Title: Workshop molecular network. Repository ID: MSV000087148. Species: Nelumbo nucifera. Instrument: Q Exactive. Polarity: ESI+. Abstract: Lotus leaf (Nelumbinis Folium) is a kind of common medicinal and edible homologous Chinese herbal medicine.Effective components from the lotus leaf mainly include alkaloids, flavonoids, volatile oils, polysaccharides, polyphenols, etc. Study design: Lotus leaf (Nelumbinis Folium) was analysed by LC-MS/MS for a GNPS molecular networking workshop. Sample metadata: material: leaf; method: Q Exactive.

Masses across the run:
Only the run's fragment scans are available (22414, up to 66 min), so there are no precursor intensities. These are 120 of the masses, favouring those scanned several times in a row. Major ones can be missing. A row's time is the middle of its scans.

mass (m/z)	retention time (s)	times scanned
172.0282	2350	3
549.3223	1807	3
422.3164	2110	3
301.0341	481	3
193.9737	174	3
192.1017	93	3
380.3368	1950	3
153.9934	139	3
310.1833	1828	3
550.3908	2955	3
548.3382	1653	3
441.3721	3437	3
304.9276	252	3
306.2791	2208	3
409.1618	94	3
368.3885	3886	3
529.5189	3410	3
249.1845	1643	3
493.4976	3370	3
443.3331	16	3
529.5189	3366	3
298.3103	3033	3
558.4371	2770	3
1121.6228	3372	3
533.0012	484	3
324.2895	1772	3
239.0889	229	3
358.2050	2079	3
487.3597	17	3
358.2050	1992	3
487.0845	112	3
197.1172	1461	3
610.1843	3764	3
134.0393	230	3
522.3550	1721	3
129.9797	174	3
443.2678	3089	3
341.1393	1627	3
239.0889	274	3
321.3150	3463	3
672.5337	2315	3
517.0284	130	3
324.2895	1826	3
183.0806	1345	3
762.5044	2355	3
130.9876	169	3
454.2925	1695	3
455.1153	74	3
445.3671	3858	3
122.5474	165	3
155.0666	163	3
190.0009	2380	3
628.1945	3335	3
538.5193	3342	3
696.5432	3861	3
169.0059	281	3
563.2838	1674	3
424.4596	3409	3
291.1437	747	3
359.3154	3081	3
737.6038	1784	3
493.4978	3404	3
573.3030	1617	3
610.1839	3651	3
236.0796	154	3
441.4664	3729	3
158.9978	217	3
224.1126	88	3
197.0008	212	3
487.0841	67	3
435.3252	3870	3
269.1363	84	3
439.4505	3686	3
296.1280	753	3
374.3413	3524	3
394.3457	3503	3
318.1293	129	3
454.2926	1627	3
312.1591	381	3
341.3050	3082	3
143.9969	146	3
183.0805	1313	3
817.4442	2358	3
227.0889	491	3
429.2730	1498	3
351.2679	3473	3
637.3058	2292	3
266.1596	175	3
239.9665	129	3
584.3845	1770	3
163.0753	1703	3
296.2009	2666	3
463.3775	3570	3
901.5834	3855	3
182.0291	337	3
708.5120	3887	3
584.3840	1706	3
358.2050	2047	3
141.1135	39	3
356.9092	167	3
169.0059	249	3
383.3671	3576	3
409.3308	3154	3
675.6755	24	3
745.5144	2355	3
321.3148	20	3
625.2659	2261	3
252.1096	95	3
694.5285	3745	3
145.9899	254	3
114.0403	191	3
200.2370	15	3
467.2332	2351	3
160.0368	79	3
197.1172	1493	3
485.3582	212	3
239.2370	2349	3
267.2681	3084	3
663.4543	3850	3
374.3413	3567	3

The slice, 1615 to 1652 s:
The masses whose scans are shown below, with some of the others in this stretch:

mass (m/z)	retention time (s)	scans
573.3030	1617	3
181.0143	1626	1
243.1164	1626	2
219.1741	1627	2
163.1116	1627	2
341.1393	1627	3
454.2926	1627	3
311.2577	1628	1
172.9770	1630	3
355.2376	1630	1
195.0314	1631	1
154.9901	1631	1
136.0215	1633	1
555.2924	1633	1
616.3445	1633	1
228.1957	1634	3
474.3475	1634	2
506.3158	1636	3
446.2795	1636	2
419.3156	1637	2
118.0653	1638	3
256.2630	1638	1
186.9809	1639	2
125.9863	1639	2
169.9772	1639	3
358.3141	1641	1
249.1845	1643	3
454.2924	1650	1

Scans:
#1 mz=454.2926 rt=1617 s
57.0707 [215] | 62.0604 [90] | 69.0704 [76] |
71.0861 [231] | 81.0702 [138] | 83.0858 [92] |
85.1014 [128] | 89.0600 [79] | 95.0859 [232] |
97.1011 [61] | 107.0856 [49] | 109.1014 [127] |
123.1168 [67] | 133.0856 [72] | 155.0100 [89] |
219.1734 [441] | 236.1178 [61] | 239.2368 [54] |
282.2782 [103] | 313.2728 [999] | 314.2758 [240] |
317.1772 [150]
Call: Fragments are those of a lysophosphatidylethanolamine. Mass fits LPE 16:0, C21H44NO7P, as [M+H]+. The spectrum gives chain length, not branching or attachment site.
Annotated peaks: 57.0707 = C4H9+; 62.0604 = C2H8NO+; 69.0704 = C5H9+; 71.0861 = C5H11+; 81.0702 = C6H9+; 83.0858 = C6H11+; 85.1014 = C6H13+; 89.0600 = C4H9O2+; 95.0859 = C7H11+; 97.1011 = C7H13+; 107.0856 = C8H11+; 109.1014 = C8H13+; 123.1168 = C9H15+; 133.0856 = C6H13O3+; 155.0100 = C3H8O5P+; 239.2368 = C16H31O+

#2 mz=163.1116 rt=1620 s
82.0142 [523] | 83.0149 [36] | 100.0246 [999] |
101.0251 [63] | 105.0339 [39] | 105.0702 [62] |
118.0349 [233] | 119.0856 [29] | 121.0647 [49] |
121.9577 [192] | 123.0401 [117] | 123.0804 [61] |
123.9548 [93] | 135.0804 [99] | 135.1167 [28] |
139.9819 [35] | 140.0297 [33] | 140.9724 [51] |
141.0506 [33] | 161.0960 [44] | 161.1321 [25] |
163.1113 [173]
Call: Tentative composition C11H15O+. The call may need more than this one scan. Some main peaks are unassigned, so the spectrum may be mixed.

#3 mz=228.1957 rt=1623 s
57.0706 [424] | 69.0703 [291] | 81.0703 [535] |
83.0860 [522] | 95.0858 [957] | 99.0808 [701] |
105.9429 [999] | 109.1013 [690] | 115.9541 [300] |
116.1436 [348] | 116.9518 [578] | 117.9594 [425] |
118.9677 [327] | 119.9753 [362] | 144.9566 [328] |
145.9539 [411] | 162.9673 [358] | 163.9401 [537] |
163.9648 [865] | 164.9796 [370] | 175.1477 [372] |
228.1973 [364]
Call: Tentative composition C13H26NO2+.

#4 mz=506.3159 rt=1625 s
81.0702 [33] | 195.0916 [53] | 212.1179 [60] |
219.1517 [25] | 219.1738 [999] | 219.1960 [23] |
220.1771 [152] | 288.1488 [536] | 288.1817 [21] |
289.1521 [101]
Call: No confident formula. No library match.

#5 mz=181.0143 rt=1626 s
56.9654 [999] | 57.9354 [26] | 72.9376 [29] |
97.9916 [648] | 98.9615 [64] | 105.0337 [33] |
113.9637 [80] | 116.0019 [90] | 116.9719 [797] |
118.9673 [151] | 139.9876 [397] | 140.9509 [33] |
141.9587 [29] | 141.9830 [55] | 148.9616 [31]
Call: Reads as inorganic or metal-containing ion.

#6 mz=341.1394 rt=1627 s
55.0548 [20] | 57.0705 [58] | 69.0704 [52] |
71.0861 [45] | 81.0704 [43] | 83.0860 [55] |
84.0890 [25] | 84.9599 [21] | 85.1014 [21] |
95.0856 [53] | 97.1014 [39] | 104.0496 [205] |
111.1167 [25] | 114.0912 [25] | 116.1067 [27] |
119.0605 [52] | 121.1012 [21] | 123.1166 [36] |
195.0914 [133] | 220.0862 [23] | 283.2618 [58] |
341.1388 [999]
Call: Candidate ion formulas, none certain: C21H17N4O+, score 0.50. Top candidate: [M+H]+ of C21H16N4O. If C21H17N4O+: assigned ions: 195.0914 C13H11N2+, 119.0605 C7H7N2+, 104.0496 C7H6N+, 81.0704 C6H9+, 69.0704 C5H9+, 55.0548 C4H7+. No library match.

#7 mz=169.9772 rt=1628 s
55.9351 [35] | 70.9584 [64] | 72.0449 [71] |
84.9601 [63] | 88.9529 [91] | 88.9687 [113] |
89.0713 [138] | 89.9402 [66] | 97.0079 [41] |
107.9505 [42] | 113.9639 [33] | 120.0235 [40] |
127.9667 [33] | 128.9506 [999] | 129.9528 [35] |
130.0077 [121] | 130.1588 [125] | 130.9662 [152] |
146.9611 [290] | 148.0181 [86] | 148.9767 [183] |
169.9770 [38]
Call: Reads as inorganic or metal-containing ion.

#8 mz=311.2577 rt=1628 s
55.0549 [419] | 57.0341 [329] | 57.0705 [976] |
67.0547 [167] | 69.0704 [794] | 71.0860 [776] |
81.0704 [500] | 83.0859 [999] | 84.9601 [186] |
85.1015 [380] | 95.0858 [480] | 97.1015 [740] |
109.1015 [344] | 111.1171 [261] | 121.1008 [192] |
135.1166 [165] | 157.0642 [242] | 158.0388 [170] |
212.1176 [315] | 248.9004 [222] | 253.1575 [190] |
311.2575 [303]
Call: C19H35O3+; most likely C19H36O4 as [M+H-H2O]+. No structure assigned.
Annotated peaks: 55.0549 = C4H7+; 57.0341 = C3H5O+; 57.0705 = C4H9+; 67.0547 = C5H7+; 69.0704 = C5H9+; 71.0860 = C5H11+; 81.0704 = C6H9+; 83.0859 = C6H11+; 85.1015 = C6H13+; 95.0858 = C7H11+; 97.1015 = C7H13+; 109.1015 = C8H13+; 111.1171 = C8H15+; 121.1008 = C9H13+; 135.1166 = C10H15+; 311.2575 = C19H35O3+ precursor

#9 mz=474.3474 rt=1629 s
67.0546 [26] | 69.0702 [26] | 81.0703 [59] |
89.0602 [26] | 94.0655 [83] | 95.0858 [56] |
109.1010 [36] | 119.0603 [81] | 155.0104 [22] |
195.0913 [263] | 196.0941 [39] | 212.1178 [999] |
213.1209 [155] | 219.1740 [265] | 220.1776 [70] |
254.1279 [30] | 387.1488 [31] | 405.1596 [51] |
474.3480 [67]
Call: Low-mass fragments fit 119.0603 C7H7N2+, 95.0858 C7H11+, 94.0655 C6H8N+, 81.0703 C6H9+. No confident formula. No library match.

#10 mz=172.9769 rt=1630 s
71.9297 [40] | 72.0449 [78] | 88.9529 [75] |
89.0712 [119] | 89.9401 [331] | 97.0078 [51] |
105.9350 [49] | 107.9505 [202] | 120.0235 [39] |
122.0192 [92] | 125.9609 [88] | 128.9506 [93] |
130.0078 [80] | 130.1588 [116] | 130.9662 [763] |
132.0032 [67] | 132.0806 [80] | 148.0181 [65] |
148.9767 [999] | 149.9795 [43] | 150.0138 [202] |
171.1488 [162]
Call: Reads as inorganic or metal-containing ion.

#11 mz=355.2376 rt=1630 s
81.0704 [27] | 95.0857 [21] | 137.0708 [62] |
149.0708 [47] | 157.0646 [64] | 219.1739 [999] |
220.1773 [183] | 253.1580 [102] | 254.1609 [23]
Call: Tentative composition C22H31N2O2+. The call may need more than this one scan.
Ranked candidates for C22H30N2O2 [M+H]+: 1-[(3,5-ditert-butyl-4-hydroxyphenyl)methyl]-3-phenylurea, CC(C)(C)c1cc(CNC(=O)Nc2ccccc2)cc(C(C)(C)C)c1O, p=0.17; none of these, p=0.83
Annotated peaks: 137.0708 = C7H9N2O+; 149.0708 = C8H9N2O+; 157.0646 = C11H9O+; 219.1739 = C15H23O+; 253.1580 = C18H21O+

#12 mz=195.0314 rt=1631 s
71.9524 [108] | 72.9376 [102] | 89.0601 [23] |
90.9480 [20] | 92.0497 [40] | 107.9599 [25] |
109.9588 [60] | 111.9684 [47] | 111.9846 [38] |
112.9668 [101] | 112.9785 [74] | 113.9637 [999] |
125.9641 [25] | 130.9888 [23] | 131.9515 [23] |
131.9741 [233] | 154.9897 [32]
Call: Reads as inorganic or metal-containing ion.

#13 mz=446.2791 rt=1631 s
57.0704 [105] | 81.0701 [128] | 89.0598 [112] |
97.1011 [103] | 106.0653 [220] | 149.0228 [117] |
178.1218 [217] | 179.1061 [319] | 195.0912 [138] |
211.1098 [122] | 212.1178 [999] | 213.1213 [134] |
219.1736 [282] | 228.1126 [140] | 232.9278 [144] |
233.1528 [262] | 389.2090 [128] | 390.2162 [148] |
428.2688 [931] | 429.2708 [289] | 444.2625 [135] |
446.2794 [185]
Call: Precursor loses H2O to 428.2688, C4H8 to 390.2162. Low-mass fragments fit 106.0653 C7H8N+, 97.1011 C7H13+, 89.0598 C4H9O2+, 81.0701 C6H9+. No confident formula. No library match.

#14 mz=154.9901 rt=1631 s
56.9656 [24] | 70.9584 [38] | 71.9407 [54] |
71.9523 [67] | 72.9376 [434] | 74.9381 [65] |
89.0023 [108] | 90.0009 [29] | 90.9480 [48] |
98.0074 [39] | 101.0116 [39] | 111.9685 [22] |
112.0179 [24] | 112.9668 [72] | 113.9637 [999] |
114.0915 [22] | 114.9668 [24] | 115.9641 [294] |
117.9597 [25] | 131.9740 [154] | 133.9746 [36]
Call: Reads as inorganic or metal-containing ion.

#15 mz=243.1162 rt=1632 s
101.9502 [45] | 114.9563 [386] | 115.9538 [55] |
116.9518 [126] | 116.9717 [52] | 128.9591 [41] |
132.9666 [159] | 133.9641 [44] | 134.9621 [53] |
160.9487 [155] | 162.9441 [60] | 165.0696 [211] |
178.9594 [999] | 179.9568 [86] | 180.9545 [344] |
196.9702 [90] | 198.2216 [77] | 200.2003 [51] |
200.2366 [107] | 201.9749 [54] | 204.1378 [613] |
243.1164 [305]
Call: The ion is C19H15+. A better scan would help confirm this. Some main peaks are unassigned, so the spectrum may be mixed.

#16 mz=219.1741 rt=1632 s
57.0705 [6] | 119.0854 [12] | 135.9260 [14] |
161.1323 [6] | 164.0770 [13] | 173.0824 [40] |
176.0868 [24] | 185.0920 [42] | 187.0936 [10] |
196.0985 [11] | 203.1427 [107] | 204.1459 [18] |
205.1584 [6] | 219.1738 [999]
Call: C15H23O+; most likely C15H22O as [M+H]+. No structure assigned.

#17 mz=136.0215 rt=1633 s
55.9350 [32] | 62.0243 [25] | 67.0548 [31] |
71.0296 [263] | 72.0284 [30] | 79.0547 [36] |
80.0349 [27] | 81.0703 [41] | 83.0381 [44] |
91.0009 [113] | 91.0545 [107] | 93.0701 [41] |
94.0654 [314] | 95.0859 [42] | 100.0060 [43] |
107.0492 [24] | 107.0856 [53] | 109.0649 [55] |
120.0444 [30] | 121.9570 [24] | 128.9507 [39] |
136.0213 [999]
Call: Tentative composition C7H6NS+. The call may need more than this one scan.

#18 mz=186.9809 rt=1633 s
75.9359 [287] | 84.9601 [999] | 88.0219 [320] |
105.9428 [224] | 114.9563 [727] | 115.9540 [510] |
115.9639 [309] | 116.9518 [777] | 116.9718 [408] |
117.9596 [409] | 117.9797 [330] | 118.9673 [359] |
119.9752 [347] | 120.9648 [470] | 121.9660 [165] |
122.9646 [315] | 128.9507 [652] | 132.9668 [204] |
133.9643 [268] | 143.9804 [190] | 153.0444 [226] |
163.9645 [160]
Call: Reads as inorganic or metal-containing ion.

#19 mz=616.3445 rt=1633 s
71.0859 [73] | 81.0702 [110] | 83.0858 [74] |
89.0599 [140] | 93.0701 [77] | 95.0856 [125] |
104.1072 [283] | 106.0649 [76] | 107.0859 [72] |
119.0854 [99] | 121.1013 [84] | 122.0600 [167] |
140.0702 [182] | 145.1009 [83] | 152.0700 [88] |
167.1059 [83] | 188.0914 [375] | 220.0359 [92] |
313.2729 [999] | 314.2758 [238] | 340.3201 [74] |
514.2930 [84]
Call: Tentative composition C27H55NO12P+.
Ranked candidates for C27H54NO12P [M+H]+: CCCCCCCCCCCCCCCC(=O)OC(CO)COP(=O)(O)OCCNCC1(O)OCC(O)C(O)C1O, p=0.08; CCCCCCCCCCCCCCCC(=O)OCC(O)COP(=O)(O)OCCNCC1(O)OCC(O)C(O)C1O, p=0.08; none of these, p=0.84
Annotated peaks: 71.0859 = C5H11+; 81.0702 = C6H9+; 83.0858 = C6H11+; 89.0599 = C4H9O2+; 93.0701 = C7H9+; 95.0856 = C7H11+; 104.1072 = C5H14NO+; 106.0649 = C7H8N+; 107.0859 = C8H11+; 119.0854 = C9H11+; 121.1013 = C9H13+; 122.0600 = C7H8NO+; 140.0702 = C7H10NO2+; 145.1009 = C11H13+; 152.0700 = C8H10NO2+; 167.1059 = C10H15O2+; 188.0914 = C8H14NO4+; 514.2930 = C26H45NO7P+

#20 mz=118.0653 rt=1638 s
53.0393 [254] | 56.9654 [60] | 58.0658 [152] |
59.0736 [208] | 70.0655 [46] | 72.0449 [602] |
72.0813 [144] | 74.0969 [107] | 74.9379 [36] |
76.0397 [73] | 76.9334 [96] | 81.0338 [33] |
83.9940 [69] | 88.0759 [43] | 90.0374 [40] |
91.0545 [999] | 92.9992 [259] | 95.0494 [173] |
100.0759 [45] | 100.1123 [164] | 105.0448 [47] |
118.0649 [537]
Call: The ion is C8H8N+.

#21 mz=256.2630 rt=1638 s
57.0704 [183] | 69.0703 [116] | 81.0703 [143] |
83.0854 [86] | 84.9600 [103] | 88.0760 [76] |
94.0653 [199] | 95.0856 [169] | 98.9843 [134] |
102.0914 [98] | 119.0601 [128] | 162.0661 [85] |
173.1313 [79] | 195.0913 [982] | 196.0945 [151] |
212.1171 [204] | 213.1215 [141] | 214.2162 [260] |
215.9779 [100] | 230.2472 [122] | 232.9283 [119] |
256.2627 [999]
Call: Tentative composition C16H34NO+.

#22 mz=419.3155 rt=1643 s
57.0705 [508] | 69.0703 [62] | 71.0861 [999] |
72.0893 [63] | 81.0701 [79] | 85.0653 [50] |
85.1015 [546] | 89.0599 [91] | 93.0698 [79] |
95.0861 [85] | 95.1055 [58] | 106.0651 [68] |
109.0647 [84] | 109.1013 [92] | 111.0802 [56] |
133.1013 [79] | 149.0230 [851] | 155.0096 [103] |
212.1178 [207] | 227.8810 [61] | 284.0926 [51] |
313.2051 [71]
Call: Tentatively Diisononyl phthalate, CC(C)CCCCCCOC(=O)c1ccccc1C(=O)OCCCCCCC(C)C or a related isomer (C26H42O4, [M+H]+).
Annotated peaks: 57.0705 = C4H9+; 69.0703 = C5H9+; 71.0861 = C5H11+; 81.0701 = C6H9+; 85.0653 = C5H9O+; 85.1015 = C6H13+; 93.0698 = C7H9+; 95.0861 = C7H11+; 109.0647 = C7H9O+; 109.1013 = C8H13+; 111.0802 = C7H11O+; 133.1013 = C10H13+; 149.0230 = C8H5O3+

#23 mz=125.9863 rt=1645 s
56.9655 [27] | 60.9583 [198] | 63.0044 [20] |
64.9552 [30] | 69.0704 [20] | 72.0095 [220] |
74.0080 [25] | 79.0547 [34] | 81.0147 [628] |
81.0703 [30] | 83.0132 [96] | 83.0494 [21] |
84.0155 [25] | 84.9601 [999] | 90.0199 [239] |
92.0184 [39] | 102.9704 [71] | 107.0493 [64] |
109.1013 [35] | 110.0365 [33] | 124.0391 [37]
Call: No confident formula. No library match.

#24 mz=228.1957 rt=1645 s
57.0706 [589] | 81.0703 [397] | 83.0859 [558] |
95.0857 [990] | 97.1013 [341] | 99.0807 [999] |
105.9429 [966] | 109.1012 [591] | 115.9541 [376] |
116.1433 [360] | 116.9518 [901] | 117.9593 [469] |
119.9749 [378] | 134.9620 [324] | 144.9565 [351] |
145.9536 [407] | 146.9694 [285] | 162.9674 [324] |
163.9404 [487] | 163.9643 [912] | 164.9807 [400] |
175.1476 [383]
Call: Tentative composition C13H26NO2+.

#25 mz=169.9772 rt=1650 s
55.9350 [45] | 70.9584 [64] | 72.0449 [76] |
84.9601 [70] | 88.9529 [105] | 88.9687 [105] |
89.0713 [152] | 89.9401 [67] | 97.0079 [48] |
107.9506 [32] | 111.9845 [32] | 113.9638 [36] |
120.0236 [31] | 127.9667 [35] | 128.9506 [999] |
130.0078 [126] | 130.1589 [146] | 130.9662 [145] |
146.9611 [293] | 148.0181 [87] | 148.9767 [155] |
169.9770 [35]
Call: Reads as inorganic or metal-containing ion.

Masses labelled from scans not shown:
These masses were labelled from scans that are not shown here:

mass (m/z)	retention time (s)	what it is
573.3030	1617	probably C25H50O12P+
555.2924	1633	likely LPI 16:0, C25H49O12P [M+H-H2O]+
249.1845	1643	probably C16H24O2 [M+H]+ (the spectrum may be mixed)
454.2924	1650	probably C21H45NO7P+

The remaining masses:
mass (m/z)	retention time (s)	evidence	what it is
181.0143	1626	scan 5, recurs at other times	probably an inorganic or metal-containing ion (perhaps background, or a peak's tail)
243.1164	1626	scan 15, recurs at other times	probably C19H15+ (the spectrum may be mixed) (perhaps background, or a peak's tail)
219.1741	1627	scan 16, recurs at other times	probably C15H22O [M+H]+ (perhaps background, or a peak's tail)
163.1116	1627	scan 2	tentatively C11H15O+ (the spectrum may be mixed)
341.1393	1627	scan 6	unlabelled
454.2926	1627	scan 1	LPE 16:0, C21H44NO7P [M+H]+
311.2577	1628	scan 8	probably C19H36O4 [M+H-H2O]+
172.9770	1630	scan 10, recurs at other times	probably an inorganic or metal-containing ion (perhaps background, or a peak's tail)
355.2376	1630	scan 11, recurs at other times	tentatively C22H31N2O2+ (perhaps background, or a peak's tail)
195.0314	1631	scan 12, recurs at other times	probably an inorganic or metal-containing ion (perhaps background, or a peak's tail)
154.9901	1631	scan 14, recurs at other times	probably an inorganic or metal-containing ion (perhaps background, or a peak's tail)
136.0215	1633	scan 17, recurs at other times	tentatively C7H6NS+ (perhaps background, or a peak's tail)
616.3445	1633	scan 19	tentatively C27H55NO12P+
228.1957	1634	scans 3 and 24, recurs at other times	tentatively C13H26NO2+ (perhaps background, or a peak's tail)
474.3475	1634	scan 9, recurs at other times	unlabelled (perhaps background, or a peak's tail)
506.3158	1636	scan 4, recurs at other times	unlabelled (perhaps background, or a peak's tail)
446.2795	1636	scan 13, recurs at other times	unlabelled (perhaps background, or a peak's tail)
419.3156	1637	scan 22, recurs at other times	tentatively Diisononyl phthalate or an isomer, C26H42O4 [M+H]+, usually a lab contaminant (perhaps background, or a peak's tail)
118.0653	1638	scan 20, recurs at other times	probably C8H8N+ (perhaps background, or a peak's tail)
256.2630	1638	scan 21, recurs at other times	tentatively C16H34NO+ (perhaps background, or a peak's tail)
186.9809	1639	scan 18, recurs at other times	probably an inorganic or metal-containing ion (perhaps background, or a peak's tail)
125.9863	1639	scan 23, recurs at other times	unlabelled (perhaps background, or a peak's tail)
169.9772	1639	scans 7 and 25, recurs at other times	probably an inorganic or metal-containing ion (perhaps background, or a peak's tail)
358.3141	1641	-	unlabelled